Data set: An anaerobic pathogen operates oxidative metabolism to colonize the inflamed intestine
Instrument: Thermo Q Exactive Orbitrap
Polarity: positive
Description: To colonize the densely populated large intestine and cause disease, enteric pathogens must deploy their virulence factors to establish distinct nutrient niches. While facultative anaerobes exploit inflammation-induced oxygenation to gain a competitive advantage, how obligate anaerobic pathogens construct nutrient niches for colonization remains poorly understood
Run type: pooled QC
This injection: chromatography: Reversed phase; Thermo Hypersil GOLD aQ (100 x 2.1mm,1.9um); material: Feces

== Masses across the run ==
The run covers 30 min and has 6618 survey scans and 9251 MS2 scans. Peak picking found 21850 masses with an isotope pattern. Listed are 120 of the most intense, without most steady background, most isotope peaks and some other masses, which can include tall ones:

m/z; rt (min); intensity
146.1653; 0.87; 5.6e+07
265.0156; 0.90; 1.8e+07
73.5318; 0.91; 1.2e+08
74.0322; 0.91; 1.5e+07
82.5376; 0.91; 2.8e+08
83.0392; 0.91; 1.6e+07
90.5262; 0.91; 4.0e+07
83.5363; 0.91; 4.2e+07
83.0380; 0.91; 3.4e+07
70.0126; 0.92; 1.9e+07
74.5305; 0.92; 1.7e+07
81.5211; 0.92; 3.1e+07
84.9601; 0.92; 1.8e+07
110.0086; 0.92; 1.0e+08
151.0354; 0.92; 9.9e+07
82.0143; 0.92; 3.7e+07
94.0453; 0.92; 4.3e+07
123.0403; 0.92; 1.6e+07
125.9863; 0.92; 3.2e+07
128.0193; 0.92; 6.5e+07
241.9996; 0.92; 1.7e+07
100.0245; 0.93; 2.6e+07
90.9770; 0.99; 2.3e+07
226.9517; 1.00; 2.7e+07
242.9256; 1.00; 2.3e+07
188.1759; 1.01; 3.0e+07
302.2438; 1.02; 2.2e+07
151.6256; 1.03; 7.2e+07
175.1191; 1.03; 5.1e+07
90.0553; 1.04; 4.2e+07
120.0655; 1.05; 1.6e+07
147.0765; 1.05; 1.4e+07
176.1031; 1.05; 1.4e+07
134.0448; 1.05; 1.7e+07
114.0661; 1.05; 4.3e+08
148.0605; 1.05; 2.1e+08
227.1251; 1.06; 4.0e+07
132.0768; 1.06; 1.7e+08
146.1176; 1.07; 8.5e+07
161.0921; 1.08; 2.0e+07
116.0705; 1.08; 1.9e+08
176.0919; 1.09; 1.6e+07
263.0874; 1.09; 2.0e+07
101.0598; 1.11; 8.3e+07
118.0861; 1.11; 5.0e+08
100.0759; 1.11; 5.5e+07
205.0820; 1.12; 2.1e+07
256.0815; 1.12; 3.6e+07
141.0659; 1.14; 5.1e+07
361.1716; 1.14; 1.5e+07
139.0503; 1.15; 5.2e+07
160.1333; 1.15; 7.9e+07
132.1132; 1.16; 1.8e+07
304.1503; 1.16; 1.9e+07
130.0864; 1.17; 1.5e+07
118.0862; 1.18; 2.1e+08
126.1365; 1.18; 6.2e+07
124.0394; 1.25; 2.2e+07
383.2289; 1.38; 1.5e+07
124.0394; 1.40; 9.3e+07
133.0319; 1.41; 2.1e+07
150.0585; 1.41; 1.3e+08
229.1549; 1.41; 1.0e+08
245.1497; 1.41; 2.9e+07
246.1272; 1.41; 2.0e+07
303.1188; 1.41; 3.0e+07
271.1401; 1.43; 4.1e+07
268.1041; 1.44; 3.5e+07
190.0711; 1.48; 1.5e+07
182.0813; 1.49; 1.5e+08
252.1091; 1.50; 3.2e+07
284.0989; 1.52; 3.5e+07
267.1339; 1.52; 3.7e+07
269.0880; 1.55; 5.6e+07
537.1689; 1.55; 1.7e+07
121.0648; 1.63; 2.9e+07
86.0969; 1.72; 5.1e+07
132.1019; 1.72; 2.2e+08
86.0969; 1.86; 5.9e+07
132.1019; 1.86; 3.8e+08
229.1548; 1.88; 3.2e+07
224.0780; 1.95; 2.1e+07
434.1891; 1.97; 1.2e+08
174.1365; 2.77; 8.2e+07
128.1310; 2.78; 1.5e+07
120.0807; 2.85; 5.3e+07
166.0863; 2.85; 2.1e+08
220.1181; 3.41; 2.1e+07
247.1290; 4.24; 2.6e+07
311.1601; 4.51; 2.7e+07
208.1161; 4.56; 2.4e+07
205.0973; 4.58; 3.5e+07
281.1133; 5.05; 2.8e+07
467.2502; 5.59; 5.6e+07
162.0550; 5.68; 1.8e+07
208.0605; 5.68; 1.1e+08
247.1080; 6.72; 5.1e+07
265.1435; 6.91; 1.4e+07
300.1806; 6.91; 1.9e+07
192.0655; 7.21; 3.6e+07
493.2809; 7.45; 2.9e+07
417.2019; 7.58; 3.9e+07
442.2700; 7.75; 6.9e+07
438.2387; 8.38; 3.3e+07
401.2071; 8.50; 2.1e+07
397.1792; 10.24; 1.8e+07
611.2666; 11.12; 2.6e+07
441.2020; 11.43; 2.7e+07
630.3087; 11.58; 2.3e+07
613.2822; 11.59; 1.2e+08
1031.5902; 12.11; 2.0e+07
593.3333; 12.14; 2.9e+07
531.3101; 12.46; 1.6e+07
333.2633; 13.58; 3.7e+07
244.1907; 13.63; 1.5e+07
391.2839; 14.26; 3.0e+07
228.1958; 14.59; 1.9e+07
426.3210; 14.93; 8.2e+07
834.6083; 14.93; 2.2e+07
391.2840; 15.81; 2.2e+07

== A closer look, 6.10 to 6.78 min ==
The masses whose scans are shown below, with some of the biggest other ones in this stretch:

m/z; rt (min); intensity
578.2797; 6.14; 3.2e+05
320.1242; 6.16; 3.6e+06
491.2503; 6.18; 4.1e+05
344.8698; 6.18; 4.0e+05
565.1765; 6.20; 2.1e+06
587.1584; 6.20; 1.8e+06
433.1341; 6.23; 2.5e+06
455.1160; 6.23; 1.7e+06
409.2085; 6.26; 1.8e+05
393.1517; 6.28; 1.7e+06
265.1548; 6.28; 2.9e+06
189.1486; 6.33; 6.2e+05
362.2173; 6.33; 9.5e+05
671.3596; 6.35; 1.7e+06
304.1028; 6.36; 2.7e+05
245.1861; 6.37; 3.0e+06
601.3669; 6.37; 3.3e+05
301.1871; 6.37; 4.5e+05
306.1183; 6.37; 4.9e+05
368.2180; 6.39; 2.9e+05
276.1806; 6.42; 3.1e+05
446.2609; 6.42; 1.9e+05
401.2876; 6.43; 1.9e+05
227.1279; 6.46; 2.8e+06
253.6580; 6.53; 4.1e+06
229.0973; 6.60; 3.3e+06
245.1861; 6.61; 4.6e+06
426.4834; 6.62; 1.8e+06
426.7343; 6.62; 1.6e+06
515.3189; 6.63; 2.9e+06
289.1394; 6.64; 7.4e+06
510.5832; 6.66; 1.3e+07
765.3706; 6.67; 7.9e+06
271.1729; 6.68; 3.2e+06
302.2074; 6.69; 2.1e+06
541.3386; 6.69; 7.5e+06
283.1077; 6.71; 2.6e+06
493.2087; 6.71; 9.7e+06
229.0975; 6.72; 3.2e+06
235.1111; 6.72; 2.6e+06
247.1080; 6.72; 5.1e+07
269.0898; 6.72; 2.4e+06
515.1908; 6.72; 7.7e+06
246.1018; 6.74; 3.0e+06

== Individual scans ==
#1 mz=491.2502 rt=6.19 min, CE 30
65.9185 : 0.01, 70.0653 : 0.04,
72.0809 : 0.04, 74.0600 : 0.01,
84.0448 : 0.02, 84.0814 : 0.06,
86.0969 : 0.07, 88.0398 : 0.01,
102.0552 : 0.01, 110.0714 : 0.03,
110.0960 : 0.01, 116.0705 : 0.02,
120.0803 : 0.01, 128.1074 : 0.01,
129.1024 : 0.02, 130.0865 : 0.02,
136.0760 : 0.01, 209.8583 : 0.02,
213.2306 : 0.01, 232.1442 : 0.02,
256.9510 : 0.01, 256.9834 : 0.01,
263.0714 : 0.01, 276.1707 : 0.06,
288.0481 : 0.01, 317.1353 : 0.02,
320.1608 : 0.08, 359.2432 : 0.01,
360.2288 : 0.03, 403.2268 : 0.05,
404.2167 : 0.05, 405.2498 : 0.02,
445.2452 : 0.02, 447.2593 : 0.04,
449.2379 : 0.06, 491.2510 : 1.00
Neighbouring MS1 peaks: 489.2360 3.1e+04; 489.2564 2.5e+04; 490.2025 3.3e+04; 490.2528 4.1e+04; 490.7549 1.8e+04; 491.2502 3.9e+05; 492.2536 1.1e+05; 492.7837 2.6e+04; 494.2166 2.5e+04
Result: Best ion formula, uncertain: C24H35N4O7+. Confidence 0.77.
Peak assignments:
  491.2510 precursor
  447.2593 C23H35N4O5+ loss of CO2
  445.2452 C23H33N4O5+ loss of CH2O2
  405.2498 C21H33N4O4+ loss of C3H2O3
  360.2288 C20H30N3O3+ loss of C4H5NO4
  320.1608 C16H22N3O4+ loss of C8H13NO3
  317.1353 C13H21N2O7+ loss of C11H14N2
  276.1707 C15H22N3O2+
  263.0714 C17H11O3+
  232.1442 C13H18N3O+
  136.0760 C8H10NO+
  130.0865 C6H12NO2+
  129.1024 C6H13N2O+
  128.1074 C7H14NO+
  120.0803 C8H10N+
  116.0705 C5H10NO2+
  110.0960 C7H12N+
  110.0714 C5H8N3+
  102.0552 C4H8NO2+
  88.0398 C3H6NO2+
  86.0969 C5H12N+
  84.0814 C5H10N+
  84.0448 C4H6NO+
  74.0600 C3H8NO+
  72.0809 C4H10N+
  70.0653 C4H8N+

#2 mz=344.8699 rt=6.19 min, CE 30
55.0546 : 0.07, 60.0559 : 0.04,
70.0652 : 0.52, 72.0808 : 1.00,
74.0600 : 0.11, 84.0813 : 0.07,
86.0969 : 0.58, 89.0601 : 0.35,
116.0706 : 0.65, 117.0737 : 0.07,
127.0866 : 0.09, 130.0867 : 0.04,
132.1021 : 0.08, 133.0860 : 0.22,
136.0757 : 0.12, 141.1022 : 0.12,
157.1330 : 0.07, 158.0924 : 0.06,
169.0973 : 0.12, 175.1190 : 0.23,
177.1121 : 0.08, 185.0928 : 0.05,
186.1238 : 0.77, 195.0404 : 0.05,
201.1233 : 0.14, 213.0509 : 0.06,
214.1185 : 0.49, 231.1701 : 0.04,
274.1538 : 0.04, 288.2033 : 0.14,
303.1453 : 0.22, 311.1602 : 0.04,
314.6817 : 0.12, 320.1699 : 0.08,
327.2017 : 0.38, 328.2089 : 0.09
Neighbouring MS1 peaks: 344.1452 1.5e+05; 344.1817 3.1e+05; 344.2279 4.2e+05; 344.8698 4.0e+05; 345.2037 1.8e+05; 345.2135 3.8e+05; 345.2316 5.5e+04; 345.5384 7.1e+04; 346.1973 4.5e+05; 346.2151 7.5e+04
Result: Small ions: 141.1022 C7H13N2O+, 136.0757 C8H10NO+, 133.0860 C6H13O3+, 132.1021 C6H14NO2+, 127.0866 C6H11N2O+, 116.0706 C5H10NO2+, 89.0601 C4H9O2+, 86.0969 C5H12N+, 84.0813 C5H10N+, 74.0600 C3H8NO+, 72.0808 C4H10N+, 70.0652 C4H8N+, 55.0546 C4H7+. The spectrum may be mixed.

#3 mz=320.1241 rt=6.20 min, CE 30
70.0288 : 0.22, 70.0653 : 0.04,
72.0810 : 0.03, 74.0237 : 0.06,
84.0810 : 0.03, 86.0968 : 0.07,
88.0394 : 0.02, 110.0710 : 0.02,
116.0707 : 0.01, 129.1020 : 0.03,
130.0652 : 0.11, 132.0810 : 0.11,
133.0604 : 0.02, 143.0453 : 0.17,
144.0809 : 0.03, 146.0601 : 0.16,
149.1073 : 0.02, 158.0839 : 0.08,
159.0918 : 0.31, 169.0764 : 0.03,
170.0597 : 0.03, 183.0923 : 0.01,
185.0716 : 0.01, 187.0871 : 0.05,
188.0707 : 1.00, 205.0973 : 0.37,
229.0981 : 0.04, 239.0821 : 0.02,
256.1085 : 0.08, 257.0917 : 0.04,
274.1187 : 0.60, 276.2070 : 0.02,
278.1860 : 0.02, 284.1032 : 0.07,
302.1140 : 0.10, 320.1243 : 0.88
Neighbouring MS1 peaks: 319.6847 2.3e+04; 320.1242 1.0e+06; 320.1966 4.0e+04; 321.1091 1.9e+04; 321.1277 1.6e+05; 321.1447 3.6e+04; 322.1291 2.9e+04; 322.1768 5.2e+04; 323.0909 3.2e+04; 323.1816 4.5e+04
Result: [M+H]+ of C15H17N3O5; a weak lead is NC(CC(=O)NC(Cc1c[nH]c2ccccc12)C(=O)O)C(=O)O or something close to it. Confidence 0.52.
Peak assignments:
  320.1243 precursor
  302.1140 C15H16N3O4+ loss of H2O
  284.1032 C15H14N3O3+ loss of 2 H2O
  274.1187 C14H16N3O3+ loss of CH2O2
  257.0917 C14H13N2O3+ loss of CH5NO2
  256.1085 C14H14N3O2+ loss of CH2O2 + H2O
  205.0973 C11H13N2O2+ loss of C4H5NO3
  188.0707 C11H10NO2+ loss of C4H8N2O3
  187.0871 C11H11N2O+ loss of C4H7NO4
  159.0918 C10H11N2+ loss of C5H7NO5
  146.0601 C9H8NO+ loss of C6H10N2O4
  143.0453 C5H7N2O3+ loss of C10H11NO2
  132.0810 C9H10N+ loss of C6H8N2O5
  130.0652 C9H8N+ loss of C6H10N2O5
  86.0968 C5H12N+
  74.0237 C2H4NO2+
  70.0288 C3H4NO+
Ranked candidates for C15H17N3O5 [M+H]+:
  NC(CC(=O)NC(Cc1c[nH]c2ccccc12)C(=O)O)C(=O)O: 0.40
  aspartyltryptophan, NC(CC(=O)O)C(=O)NC(Cc1c[nH]c2ccccc12)C(=O)O: 0.21
  something else: 0.39

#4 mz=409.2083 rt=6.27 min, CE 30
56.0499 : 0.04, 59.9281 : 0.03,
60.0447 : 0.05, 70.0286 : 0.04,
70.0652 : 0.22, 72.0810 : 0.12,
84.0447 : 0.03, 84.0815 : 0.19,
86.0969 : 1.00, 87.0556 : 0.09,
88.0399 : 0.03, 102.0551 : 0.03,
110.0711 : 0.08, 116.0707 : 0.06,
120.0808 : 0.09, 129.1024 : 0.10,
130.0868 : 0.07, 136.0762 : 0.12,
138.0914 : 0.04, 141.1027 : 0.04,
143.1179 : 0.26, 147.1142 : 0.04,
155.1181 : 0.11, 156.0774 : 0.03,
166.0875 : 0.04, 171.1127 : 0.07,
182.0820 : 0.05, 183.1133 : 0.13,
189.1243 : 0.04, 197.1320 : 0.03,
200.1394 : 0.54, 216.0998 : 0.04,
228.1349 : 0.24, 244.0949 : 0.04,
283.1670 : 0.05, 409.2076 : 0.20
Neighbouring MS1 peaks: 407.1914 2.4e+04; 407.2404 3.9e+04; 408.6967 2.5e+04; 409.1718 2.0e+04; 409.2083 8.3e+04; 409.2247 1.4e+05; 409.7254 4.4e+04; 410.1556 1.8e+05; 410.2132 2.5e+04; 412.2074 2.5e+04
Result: [M+H]+ of C19H28N4O6; a weak lead is Asn-Ile-Tyr, CCC(C)C(NC(=O)C(N)CC(N)=O)C(=O)NC(Cc1ccc(O)cc1)C(=O)O or something close to it. Confidence 0.52. Class: Polypeptides. The spectrum may be mixed.
Peak assignments:
  409.2076 precursor
  228.1349 C10H18N3O3+ loss of C9H11NO3
  200.1394 C9H18N3O2+
  183.1133 C9H15N2O2+
  182.0820 C9H12NO3+
  171.1127 C8H15N2O2+
  155.1181 C8H15N2O+
  143.1179 C7H15N2O+
  141.1027 C7H13N2O+
  138.0914 C8H12NO+
  136.0762 C8H10NO+
  130.0868 C6H12NO2+
  129.1024 C6H13N2O+
  120.0808 C8H10N+
  116.0707 C5H10NO2+
  110.0711 C5H8N3+
  87.0556 C3H7N2O+
  86.0969 C5H12N+
  84.0815 C5H10N+
  72.0810 C4H10N+
  70.0652 C4H8N+
  60.0447 C2H6NO+
Ranked candidates for C19H28N4O6 [M+H]+:
  Asn-Ile-Tyr, CCC(C)C(NC(=O)C(N)CC(N)=O)C(=O)NC(Cc1ccc(O)cc1)C(=O)O: 0.17
  Asn-Leu-Tyr, CC(C)CC(NC(=O)C(N)CC(N)=O)C(=O)NC(Cc1ccc(O)cc1)C(=O)O: 0.04
  Ile-Asn-Tyr, CCC(C)C(N)C(=O)NC(CC(N)=O)C(=O)NC(Cc1ccc(O)cc1)C(=O)O: 0.04
  something else: 0.75

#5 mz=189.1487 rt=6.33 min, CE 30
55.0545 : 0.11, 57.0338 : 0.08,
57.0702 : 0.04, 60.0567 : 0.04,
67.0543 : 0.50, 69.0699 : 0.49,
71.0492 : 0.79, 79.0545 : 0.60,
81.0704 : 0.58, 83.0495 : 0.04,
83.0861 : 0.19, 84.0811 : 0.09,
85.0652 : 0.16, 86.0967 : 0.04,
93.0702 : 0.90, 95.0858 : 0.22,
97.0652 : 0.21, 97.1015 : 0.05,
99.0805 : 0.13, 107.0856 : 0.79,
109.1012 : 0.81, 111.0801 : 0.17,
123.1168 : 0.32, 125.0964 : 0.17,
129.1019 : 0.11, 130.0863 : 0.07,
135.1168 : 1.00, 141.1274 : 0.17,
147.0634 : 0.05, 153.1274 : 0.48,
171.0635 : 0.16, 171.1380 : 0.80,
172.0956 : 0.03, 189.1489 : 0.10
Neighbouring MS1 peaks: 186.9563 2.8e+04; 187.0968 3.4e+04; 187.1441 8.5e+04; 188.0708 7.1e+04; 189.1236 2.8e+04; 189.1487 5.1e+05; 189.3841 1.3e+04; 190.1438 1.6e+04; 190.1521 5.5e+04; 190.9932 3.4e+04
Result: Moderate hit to 10-Hydroxydecanoic acid, O=C(O)CCCCCCCCCO; C10H20O3 as [M+H]+. The formula is firmer than the structure. The isomer 3-Hydroxydecanoic acid (CCCCCCCC(O)CC(=O)O) fits about as well.
Peak assignments:
  189.1489 precursor
  153.1274 C10H17O+ loss of 2 H2O
  135.1168 C10H15+ loss of 3 H2O
  111.0801 C7H11O+
  109.1012 C8H13+
  107.0856 C8H11+
  99.0805 C6H11O+ loss of C4H10O2
  97.0652 C6H9O+
  95.0858 C7H11+
  93.0702 C7H9+
  85.0652 C5H9O+ loss of C5H12O2
  83.0861 C6H11+ loss of C4H10O3
  83.0495 C5H7O+
  81.0704 C6H9+
  79.0545 C6H7+
  71.0492 C4H7O+ loss of C6H14O2
  69.0699 C5H9+ loss of C5H12O3
  67.0543 C5H7+
  57.0702 C4H9+ loss of C6H12O3
  57.0338 C3H5O+ loss of C7H16O2
  55.0545 C4H7+ loss of C6H14O3

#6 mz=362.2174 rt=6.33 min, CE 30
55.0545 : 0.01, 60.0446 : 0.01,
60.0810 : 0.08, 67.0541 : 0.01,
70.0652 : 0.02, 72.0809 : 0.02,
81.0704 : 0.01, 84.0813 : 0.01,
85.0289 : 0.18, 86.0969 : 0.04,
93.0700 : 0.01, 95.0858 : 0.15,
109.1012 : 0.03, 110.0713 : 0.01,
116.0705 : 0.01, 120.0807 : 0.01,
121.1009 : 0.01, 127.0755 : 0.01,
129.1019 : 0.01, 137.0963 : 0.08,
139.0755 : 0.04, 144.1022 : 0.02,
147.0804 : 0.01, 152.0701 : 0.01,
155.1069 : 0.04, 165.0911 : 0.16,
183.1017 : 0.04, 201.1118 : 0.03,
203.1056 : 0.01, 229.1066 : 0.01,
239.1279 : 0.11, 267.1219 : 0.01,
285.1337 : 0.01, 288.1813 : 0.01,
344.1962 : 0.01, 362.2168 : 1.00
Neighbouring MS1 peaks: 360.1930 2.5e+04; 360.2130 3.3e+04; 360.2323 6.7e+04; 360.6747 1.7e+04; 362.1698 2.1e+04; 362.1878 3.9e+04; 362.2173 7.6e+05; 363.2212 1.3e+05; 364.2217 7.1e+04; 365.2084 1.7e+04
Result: Lipid CAR 10:1;O3 (C17H31NO7, [M+H]+); chains and positions are not fixed. Confidence 0.97.
Peak assignments:
  362.2168 precursor
  288.1813 C14H26NO5+ loss of C3H6O2
  285.1337 C14H21O6+
  267.1219 C14H19O5+
  229.1066 C11H17O5+ loss of C6H15NO2
  201.1118 C10H17O4+ loss of C7H15NO3
  183.1017 C10H15O3+ loss of C7H17NO4
  165.0911 C10H13O2+
  155.1069 C9H15O2+
  152.0701 C8H10NO2+
  144.1022 C7H14NO2+
  139.0755 C8H11O2+
  137.0963 C9H13O+
  127.0755 C7H11O2+
  121.1009 C9H13+
  116.0705 C5H10NO2+
  109.1012 C8H13+
  95.0858 C7H11+
  93.0700 C7H9+
  86.0969 C5H12N+
  85.0289 C4H5O2+
  84.0813 C5H10N+
  72.0809 C4H10N+
  70.0652 C4H8N+
  60.0810 C3H10N+

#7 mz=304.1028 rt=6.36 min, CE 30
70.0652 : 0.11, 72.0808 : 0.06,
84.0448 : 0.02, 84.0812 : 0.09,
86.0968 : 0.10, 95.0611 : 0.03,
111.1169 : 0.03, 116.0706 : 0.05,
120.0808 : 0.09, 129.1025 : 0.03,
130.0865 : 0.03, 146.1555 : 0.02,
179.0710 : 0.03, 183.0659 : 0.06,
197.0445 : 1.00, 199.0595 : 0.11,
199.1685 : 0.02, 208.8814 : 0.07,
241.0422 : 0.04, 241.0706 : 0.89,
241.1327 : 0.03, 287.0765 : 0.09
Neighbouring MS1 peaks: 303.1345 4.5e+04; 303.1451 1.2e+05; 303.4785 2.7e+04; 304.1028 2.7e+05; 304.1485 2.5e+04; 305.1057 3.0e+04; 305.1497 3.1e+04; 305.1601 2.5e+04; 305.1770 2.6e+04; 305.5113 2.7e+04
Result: The ion is C12H18NO8+. Confidence 0.98.
Peak assignments:
  287.0765 C12H15O8+ loss of NH3
  241.0706 C11H13O6+ loss of CH5NO2
  199.0595 C9H11O5+ loss of C3H7NO3
  197.0445 C9H9O5+ loss of C3H9NO3
  183.0659 C9H11O4+ loss of C3H7NO4

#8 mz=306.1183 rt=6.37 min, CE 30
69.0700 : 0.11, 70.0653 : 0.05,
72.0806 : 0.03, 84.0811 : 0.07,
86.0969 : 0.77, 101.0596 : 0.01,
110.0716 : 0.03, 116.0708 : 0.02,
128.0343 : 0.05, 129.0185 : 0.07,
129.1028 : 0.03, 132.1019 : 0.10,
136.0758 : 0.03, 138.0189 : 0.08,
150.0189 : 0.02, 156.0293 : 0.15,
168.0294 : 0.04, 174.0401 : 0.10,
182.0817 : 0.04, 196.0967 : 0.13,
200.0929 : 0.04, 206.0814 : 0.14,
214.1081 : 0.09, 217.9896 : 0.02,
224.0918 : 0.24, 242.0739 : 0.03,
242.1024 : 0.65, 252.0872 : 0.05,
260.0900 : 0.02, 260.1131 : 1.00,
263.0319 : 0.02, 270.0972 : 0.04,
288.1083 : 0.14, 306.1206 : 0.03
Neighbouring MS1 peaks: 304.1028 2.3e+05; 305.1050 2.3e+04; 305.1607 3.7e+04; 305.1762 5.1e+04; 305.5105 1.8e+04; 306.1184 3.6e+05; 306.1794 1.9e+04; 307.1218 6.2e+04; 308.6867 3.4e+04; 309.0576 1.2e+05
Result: The ion is C12H20NO8+. Confidence 1.00. Class: Carboxylic acids and derivatives.
Peak assignments:
  306.1206 precursor
  288.1083 C12H18NO7+ loss of H2O
  260.1131 C11H18NO6+ loss of CH2O2
  252.0872 C12H14NO5+ loss of 3 H2O
  242.1024 C11H16NO5+ loss of CH2O2 + H2O
  224.0918 C11H14NO4+
  214.1081 C10H16NO4+ loss of C2H4O4
  206.0814 C11H12NO3+
  196.0967 C10H14NO3+ loss of C2H6O5
  182.0817 C9H12NO3+ loss of C3H8O5
  174.0401 C6H8NO5+ loss of C6H12O3
  156.0293 C6H6NO4+ loss of C6H14O4
  138.0189 C6H4NO3+
  132.1019 C6H14NO2+ loss of C6H6O6
  129.0185 C5H5O4+ loss of C7H15NO4
  128.0343 C5H6NO3+ loss of C7H14O5
  86.0969 C5H12N+
  84.0811 C5H10N+
  70.0653 C4H8N+
  69.0700 C5H9+

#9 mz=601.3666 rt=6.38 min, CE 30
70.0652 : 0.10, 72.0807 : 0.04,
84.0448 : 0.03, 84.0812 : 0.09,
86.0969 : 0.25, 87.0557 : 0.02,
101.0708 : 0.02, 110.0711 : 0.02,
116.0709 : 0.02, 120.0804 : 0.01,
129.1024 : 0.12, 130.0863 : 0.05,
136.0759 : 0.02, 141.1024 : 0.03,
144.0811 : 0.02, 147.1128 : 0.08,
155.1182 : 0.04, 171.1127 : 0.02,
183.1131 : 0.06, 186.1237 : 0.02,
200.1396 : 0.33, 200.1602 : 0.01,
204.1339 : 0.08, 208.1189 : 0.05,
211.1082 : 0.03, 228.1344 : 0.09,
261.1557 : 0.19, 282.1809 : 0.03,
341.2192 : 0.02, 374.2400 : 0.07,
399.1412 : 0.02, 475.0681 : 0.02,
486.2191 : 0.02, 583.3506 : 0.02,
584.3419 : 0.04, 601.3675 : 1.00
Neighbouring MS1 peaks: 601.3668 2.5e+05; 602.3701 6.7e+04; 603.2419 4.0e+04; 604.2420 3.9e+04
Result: Ion C26H49N8O8+, likely [M+H]+ of C26H48N8O8; structure open. Confidence 0.97.
Peak assignments:
  601.3675 precursor
  584.3419 C26H46N7O8+ loss of NH3
  374.2400 C16H32N5O5+
  341.2192 C16H29N4O4+
  282.1809 C14H24N3O3+
  261.1557 C10H21N4O4+
  228.1344 C10H18N3O3+
  211.1082 C10H15N2O3+
  204.1339 C8H18N3O3+
  200.1396 C9H18N3O2+
  186.1237 C8H16N3O2+
  183.1131 C9H15N2O2+
  171.1127 C8H15N2O2+
  155.1182 C8H15N2O+
  147.1128 C6H15N2O2+
  144.0811 C10H10N+
  141.1024 C7H13N2O+
  136.0759 C8H10NO+
  130.0863 C6H12NO2+
  129.1024 C6H13N2O+
  120.0804 C8H10N+
  116.0709 C5H10NO2+
  110.0711 C5H8N3+
  101.0708 C4H9N2O+
  87.0557 C3H7N2O+
  86.0969 C5H12N+
  84.0812 C5H10N+
  84.0448 C4H6NO+
  72.0807 C4H10N+
  70.0652 C4H8N+

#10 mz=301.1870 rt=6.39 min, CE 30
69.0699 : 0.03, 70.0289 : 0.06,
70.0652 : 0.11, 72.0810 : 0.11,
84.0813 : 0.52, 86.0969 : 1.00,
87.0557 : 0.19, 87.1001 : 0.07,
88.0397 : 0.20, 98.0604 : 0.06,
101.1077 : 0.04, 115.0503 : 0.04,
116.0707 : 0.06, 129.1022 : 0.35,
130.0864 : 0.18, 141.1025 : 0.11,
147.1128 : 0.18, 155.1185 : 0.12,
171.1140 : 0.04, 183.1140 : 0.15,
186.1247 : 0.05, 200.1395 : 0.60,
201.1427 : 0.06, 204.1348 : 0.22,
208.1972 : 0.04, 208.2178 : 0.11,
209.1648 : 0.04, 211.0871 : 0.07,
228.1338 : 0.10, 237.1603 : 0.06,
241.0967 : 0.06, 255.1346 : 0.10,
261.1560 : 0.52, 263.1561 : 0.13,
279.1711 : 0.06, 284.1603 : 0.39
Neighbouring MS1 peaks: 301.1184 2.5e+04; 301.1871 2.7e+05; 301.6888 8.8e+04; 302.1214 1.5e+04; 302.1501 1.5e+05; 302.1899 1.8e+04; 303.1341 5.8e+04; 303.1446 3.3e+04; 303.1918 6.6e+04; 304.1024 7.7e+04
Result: The ion is C13H25N4O4+. Confidence 0.99.
Peak assignments:
  284.1603 C13H22N3O4+ loss of NH3
  261.1560 C10H21N4O4+ loss of C3H4
  255.1346 C12H19N2O4+ loss of CH6N2
  228.1338 C10H18N3O3+ loss of C3H7NO
  204.1348 C8H18N3O3+ loss of C5H7NO
  200.1395 C9H18N3O2+ loss of C4H7NO2
  186.1247 C8H16N3O2+ loss of C5H9NO2
  155.1185 C8H15N2O+ loss of C5H10N2O3
  147.1128 C6H15N2O2+ loss of C7H10N2O2
  141.1025 C7H13N2O+ loss of C6H12N2O3
  130.0864 C6H12NO2+ loss of C7H13N3O2
  129.1022 C6H13N2O+ loss of C7H12N2O3
  116.0707 C5H10NO2+ loss of C8H15N3O2
  98.0604 C5H8NO+
  88.0397 C3H6NO2+
  87.0557 C3H7N2O+
  86.0969 C5H12N+
  84.0813 C5H10N+
  72.0810 C4H10N+
  70.0652 C4H8N+
  70.0289 C3H4NO+

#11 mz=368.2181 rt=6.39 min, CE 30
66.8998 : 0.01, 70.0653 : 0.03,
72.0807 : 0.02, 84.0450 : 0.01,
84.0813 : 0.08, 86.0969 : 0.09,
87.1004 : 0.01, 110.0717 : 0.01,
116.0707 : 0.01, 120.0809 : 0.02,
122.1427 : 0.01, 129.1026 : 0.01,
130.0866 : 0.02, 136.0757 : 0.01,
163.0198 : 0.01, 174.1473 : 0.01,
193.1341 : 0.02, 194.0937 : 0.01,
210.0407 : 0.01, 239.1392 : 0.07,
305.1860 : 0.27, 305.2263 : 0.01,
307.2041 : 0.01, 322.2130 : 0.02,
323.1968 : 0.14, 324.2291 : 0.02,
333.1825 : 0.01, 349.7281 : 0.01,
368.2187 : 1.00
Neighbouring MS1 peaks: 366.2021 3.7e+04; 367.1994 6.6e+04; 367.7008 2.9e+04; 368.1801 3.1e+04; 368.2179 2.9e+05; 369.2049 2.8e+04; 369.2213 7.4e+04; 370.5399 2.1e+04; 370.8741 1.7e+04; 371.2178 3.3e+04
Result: Level 4: C18H29N3O5 | [M+H]+.
Peak assignments:
  368.2187 precursor
  324.2291 C17H30N3O3+ loss of CO2
  323.1968 C17H27N2O4+ loss of CH3NO
  322.2130 C17H28N3O3+ loss of CH2O2
  305.1860 C17H25N2O3+ loss of CH5NO2
  239.1392 C12H19N2O3+ loss of C6H11NO2
  210.0407 C9H8NO5+ loss of C9H22N2
  193.1341 C11H17N2O+ loss of C7H13NO4
  130.0866 C6H12NO2+
  129.1026 C6H13N2O+
  120.0809 C8H10N+
  86.0969 C5H12N+
  84.0813 C5H10N+
  72.0807 C4H10N+
  70.0653 C4H8N+

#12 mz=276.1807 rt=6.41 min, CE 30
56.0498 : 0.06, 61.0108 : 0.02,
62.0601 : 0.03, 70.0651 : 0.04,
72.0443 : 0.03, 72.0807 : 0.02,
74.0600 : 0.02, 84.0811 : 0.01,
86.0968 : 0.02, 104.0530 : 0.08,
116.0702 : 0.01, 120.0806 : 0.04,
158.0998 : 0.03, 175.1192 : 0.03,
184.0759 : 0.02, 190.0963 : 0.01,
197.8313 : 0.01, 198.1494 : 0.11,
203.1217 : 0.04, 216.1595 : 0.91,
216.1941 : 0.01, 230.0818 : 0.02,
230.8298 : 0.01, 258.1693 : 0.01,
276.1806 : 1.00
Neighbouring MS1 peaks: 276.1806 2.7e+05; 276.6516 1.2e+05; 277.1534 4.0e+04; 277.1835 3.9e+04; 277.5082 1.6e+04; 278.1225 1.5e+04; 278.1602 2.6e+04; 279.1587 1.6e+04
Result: Ion C13H26NO5+, likely [M+H]+ of C13H25NO5; structure open. Confidence 0.92.
Peak assignments:
  276.1806 precursor
  216.1595 C11H22NO3+ loss of C2H4O2
  198.1494 C11H20NO2+ loss of C2H6O3
  120.0806 C8H10N+
  56.0498 C3H6N+

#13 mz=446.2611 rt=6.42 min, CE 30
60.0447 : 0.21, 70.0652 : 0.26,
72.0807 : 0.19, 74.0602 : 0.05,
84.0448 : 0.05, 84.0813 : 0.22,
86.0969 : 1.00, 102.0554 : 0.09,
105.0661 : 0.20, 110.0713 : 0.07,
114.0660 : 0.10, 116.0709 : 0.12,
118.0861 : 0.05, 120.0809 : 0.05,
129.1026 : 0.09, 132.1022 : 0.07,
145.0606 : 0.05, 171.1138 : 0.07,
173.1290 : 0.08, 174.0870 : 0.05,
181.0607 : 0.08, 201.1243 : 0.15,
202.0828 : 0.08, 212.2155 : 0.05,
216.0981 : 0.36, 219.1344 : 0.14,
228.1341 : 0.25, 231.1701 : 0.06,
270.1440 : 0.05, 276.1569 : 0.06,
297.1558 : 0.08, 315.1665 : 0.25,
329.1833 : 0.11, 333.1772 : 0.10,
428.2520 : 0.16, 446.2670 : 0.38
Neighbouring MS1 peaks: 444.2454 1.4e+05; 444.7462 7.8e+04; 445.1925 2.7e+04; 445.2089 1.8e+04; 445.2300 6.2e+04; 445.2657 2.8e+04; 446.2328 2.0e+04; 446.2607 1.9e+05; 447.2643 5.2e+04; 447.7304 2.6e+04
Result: Ion C19H36N5O7+, likely [M+H]+ of C19H35N5O7; structure open. Confidence 0.94.
Peak assignments:
  428.2520 C19H34N5O6+ loss of H2O
  333.1772 C13H25N4O6+ loss of C6H11NO
  329.1833 C16H27NO6+•
  315.1665 C13H23N4O5+ loss of C6H13NO2
  297.1558 C13H21N4O4+ loss of C6H15NO3
  231.1701 C11H23N2O3+
  228.1341 C10H18N3O3+
  219.1344 C9H19N2O4+
  216.0981 C8H14N3O4+
  202.0828 C7H12N3O4+
  201.1243 C9H17N2O3+
  181.0607 C8H9N2O3+
  174.0870 C6H12N3O3+
  173.1290 C8H17N2O2+
  171.1138 C8H15N2O2+
  145.0606 C5H9N2O3+
  132.1022 C6H14NO2+
  129.1026 C6H13N2O+
  120.0809 C8H10N+
  118.0861 C5H12NO2+
  116.0709 C5H10NO2+
  114.0660 C4H8N3O+
  110.0713 C5H8N3+
  105.0661 C3H9N2O2+
  102.0554 C4H8NO2+
  86.0969 C5H12N+
  84.0813 C5H10N+
  84.0448 C4H6NO+
  74.0602 C3H8NO+
  72.0807 C4H10N+
  70.0652 C4H8N+
  60.0447 C2H6NO+

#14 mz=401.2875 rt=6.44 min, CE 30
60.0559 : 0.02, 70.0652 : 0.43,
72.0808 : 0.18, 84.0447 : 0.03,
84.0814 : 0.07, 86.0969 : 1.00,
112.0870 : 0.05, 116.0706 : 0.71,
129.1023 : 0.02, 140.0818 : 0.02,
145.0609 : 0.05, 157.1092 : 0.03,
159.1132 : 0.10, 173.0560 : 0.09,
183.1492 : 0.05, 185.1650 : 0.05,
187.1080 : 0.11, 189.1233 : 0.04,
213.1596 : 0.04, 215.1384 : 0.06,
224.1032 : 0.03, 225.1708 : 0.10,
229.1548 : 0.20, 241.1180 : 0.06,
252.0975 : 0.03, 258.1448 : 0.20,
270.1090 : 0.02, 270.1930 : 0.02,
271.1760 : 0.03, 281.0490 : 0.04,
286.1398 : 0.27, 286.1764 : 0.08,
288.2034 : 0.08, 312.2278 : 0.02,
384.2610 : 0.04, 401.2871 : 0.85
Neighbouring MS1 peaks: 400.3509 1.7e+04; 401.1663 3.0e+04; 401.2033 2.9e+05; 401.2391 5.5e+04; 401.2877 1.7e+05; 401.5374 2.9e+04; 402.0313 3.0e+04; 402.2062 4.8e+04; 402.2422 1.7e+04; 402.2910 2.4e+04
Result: [M+H]+ of C18H36N6O4; a weak lead is isoleucylleucylarginine, CCC(C)C(N)C(=O)NC(CC(C)C)C(=O)NC(CCCN=C(N)N)C(=O)O or something close to it. This spectrum alone may not be enough to confirm it. Confidence 0.59. The spectrum may be mixed.
Peak assignments:
  401.2871 precursor
  288.2034 C12H26N5O3+ loss of C6H11NO
  286.1764 C13H24N3O4+ loss of C5H13N3
  258.1448 C11H20N3O4+ loss of C7H17N3
  241.1180 C11H17N2O4+ loss of C7H20N4
  229.1548 C11H21N2O3+ loss of C7H16N4O
  225.1708 C11H21N4O+ loss of C7H16N2O3
  215.1384 C10H19N2O3+ loss of C8H18N4O
  213.1596 C11H21N2O2+ loss of C7H16N4O2
  189.1233 C8H17N2O3+
  187.1080 C8H15N2O3+
  185.1650 C10H21N2O+
  183.1492 C10H19N2O+
  173.0560 C6H9N2O4+
  159.1132 C7H15N2O2+
  145.0609 C5H9N2O3+
  116.0706 C5H10NO2+
  112.0870 C5H10N3+
  86.0969 C5H12N+
  84.0814 C5H10N+
  72.0808 C4H10N+
  70.0652 C4H8N+

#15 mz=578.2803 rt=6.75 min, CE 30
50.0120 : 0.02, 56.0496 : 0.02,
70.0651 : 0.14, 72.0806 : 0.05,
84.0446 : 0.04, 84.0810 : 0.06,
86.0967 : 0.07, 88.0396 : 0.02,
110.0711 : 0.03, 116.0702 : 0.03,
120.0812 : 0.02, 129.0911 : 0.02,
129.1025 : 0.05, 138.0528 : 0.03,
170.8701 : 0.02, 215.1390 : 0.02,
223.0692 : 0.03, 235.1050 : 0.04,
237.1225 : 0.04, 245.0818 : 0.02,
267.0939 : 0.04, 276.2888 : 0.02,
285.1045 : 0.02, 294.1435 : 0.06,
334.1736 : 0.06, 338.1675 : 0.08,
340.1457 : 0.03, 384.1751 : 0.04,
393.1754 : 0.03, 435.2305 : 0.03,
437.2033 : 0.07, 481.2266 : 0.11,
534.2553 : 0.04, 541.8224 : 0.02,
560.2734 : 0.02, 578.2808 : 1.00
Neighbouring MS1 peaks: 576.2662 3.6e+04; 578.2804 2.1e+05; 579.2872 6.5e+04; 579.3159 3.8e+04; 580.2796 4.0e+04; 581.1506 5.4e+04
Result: Ion C25H41N5NaO9+, likely [M+Na]+ of C25H41N5O9; structure open. Confidence 0.89.
Peak assignments:
  578.2808 precursor
  481.2266 C20H34N4NaO8+ loss of C5H7NO
  437.2033 C20H29N4O7+ loss of C5H12NNaO2
  393.1754 C16H26N4NaO6+ loss of C9H15NO3
  384.1751 C15H27N3NaO7+ loss of C10H14N2O2
  340.1457 C10H22N5O8+
  338.1675 C11H24N5O7+
  334.1736 C15H25N3NaO4+
  294.1435 C12H21N3NaO4+
  285.1045 C7H17N4O8+
  267.0939 C7H15N4O7+
  237.1225 C10H15N5O2+•
  235.1050 C10H16N2NaO3+
  223.0692 C8H12N2NaO4+
  215.1390 C10H19N2O3+
  138.0528 C5H9NNaO2+
  129.1025 C6H13N2O+
  129.0911 C7H13O2+
  120.0812 C8H10N+
  116.0702 C5H10NO2+
  110.0711 C5H8N3+
  88.0396 C3H6NO2+
  86.0967 C5H12N+
  84.0810 C5H10N+
  84.0446 C4H6NO+
  72.0806 C4H10N+
  70.0651 C4H8N+
  56.0496 C3H6N+

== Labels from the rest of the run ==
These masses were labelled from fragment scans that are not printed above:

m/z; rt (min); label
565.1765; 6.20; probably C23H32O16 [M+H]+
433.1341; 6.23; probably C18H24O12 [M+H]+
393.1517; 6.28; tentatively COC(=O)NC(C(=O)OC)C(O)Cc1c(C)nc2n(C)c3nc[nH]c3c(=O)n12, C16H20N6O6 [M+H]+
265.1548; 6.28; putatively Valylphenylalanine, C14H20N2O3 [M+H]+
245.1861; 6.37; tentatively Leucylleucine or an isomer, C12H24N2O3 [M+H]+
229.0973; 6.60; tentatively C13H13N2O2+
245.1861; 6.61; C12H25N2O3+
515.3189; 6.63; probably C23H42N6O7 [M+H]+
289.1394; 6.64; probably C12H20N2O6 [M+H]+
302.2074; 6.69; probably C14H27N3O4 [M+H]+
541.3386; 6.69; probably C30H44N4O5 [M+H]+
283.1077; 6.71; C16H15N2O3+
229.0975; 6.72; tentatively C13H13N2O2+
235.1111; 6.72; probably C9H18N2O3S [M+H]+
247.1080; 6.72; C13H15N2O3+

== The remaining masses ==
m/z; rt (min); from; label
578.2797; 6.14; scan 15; probably C25H41N5O9 [M+Na]+
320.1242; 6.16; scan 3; tentatively NC(CC(=O)NC(Cc1c[nH]c2ccccc12)C(=O)O)C(=O)O or an isomer, C15H17N3O5 [M+H]+
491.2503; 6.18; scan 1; tentatively C24H35N4O7+
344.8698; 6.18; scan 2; unassigned
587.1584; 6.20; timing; probably [M+Na]+ of the molecule that gives 565.1765 (C23H32O16)
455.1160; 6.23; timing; probably [M+Na]+ of the molecule that gives 433.1341 (C18H24O12)
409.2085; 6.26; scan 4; tentatively Asn-Ile-Tyr or an isomer, C19H28N4O6 [M+H]+ (the spectrum may be mixed)
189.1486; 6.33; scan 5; tentatively 10-Hydroxydecanoic acid or an isomer, C10H20O3 [M+H]+
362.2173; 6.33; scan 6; CAR 10:1;O3, C17H31NO7 [M+H]+
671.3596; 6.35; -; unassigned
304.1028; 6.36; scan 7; C12H18NO8+
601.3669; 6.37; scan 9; probably C26H48N8O8 [M+H]+
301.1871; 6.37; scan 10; C13H25N4O4+
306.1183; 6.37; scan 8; C12H20NO8+
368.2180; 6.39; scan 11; probably C18H29N3O5 [M+H]+
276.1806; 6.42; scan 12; probably C13H25NO5 [M+H]+
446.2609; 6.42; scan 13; probably C19H35N5O7 [M+H]+
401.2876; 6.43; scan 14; tentatively isoleucylleucylarginine or an isomer, C18H36N6O4 [M+H]+ (the spectrum may be mixed)
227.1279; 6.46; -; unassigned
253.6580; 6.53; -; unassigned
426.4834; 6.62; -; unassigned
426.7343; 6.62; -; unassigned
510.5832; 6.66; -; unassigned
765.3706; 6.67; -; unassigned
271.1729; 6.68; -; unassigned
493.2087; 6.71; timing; probably [2M+H]+ of the molecule that gives 247.1080 (C13H14N2O3)
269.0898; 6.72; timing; probably [M+Na]+ of the molecule that gives 247.1080 (C13H14N2O3)
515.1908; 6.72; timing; probably [2M+Na]+ of the molecule that gives 247.1080 (C13H14N2O3)
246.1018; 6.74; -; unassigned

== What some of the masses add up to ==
- At 6.20 min, 2 masses probably come from one molecule, C23H32O16: 565.1765 [M+H]+ and 587.1584 [M+Na]+.
- At 6.23 min, 2 masses probably come from one molecule, C18H24O12: 433.1341 [M+H]+ and 455.1160 [M+Na]+.
- At 6.72 min, 4 masses probably come from one molecule, C13H14N2O3: 247.1080 [M+H]+, 269.0898 [M+Na]+, 493.2087 [2M+H]+ and 515.1908 [2M+Na]+.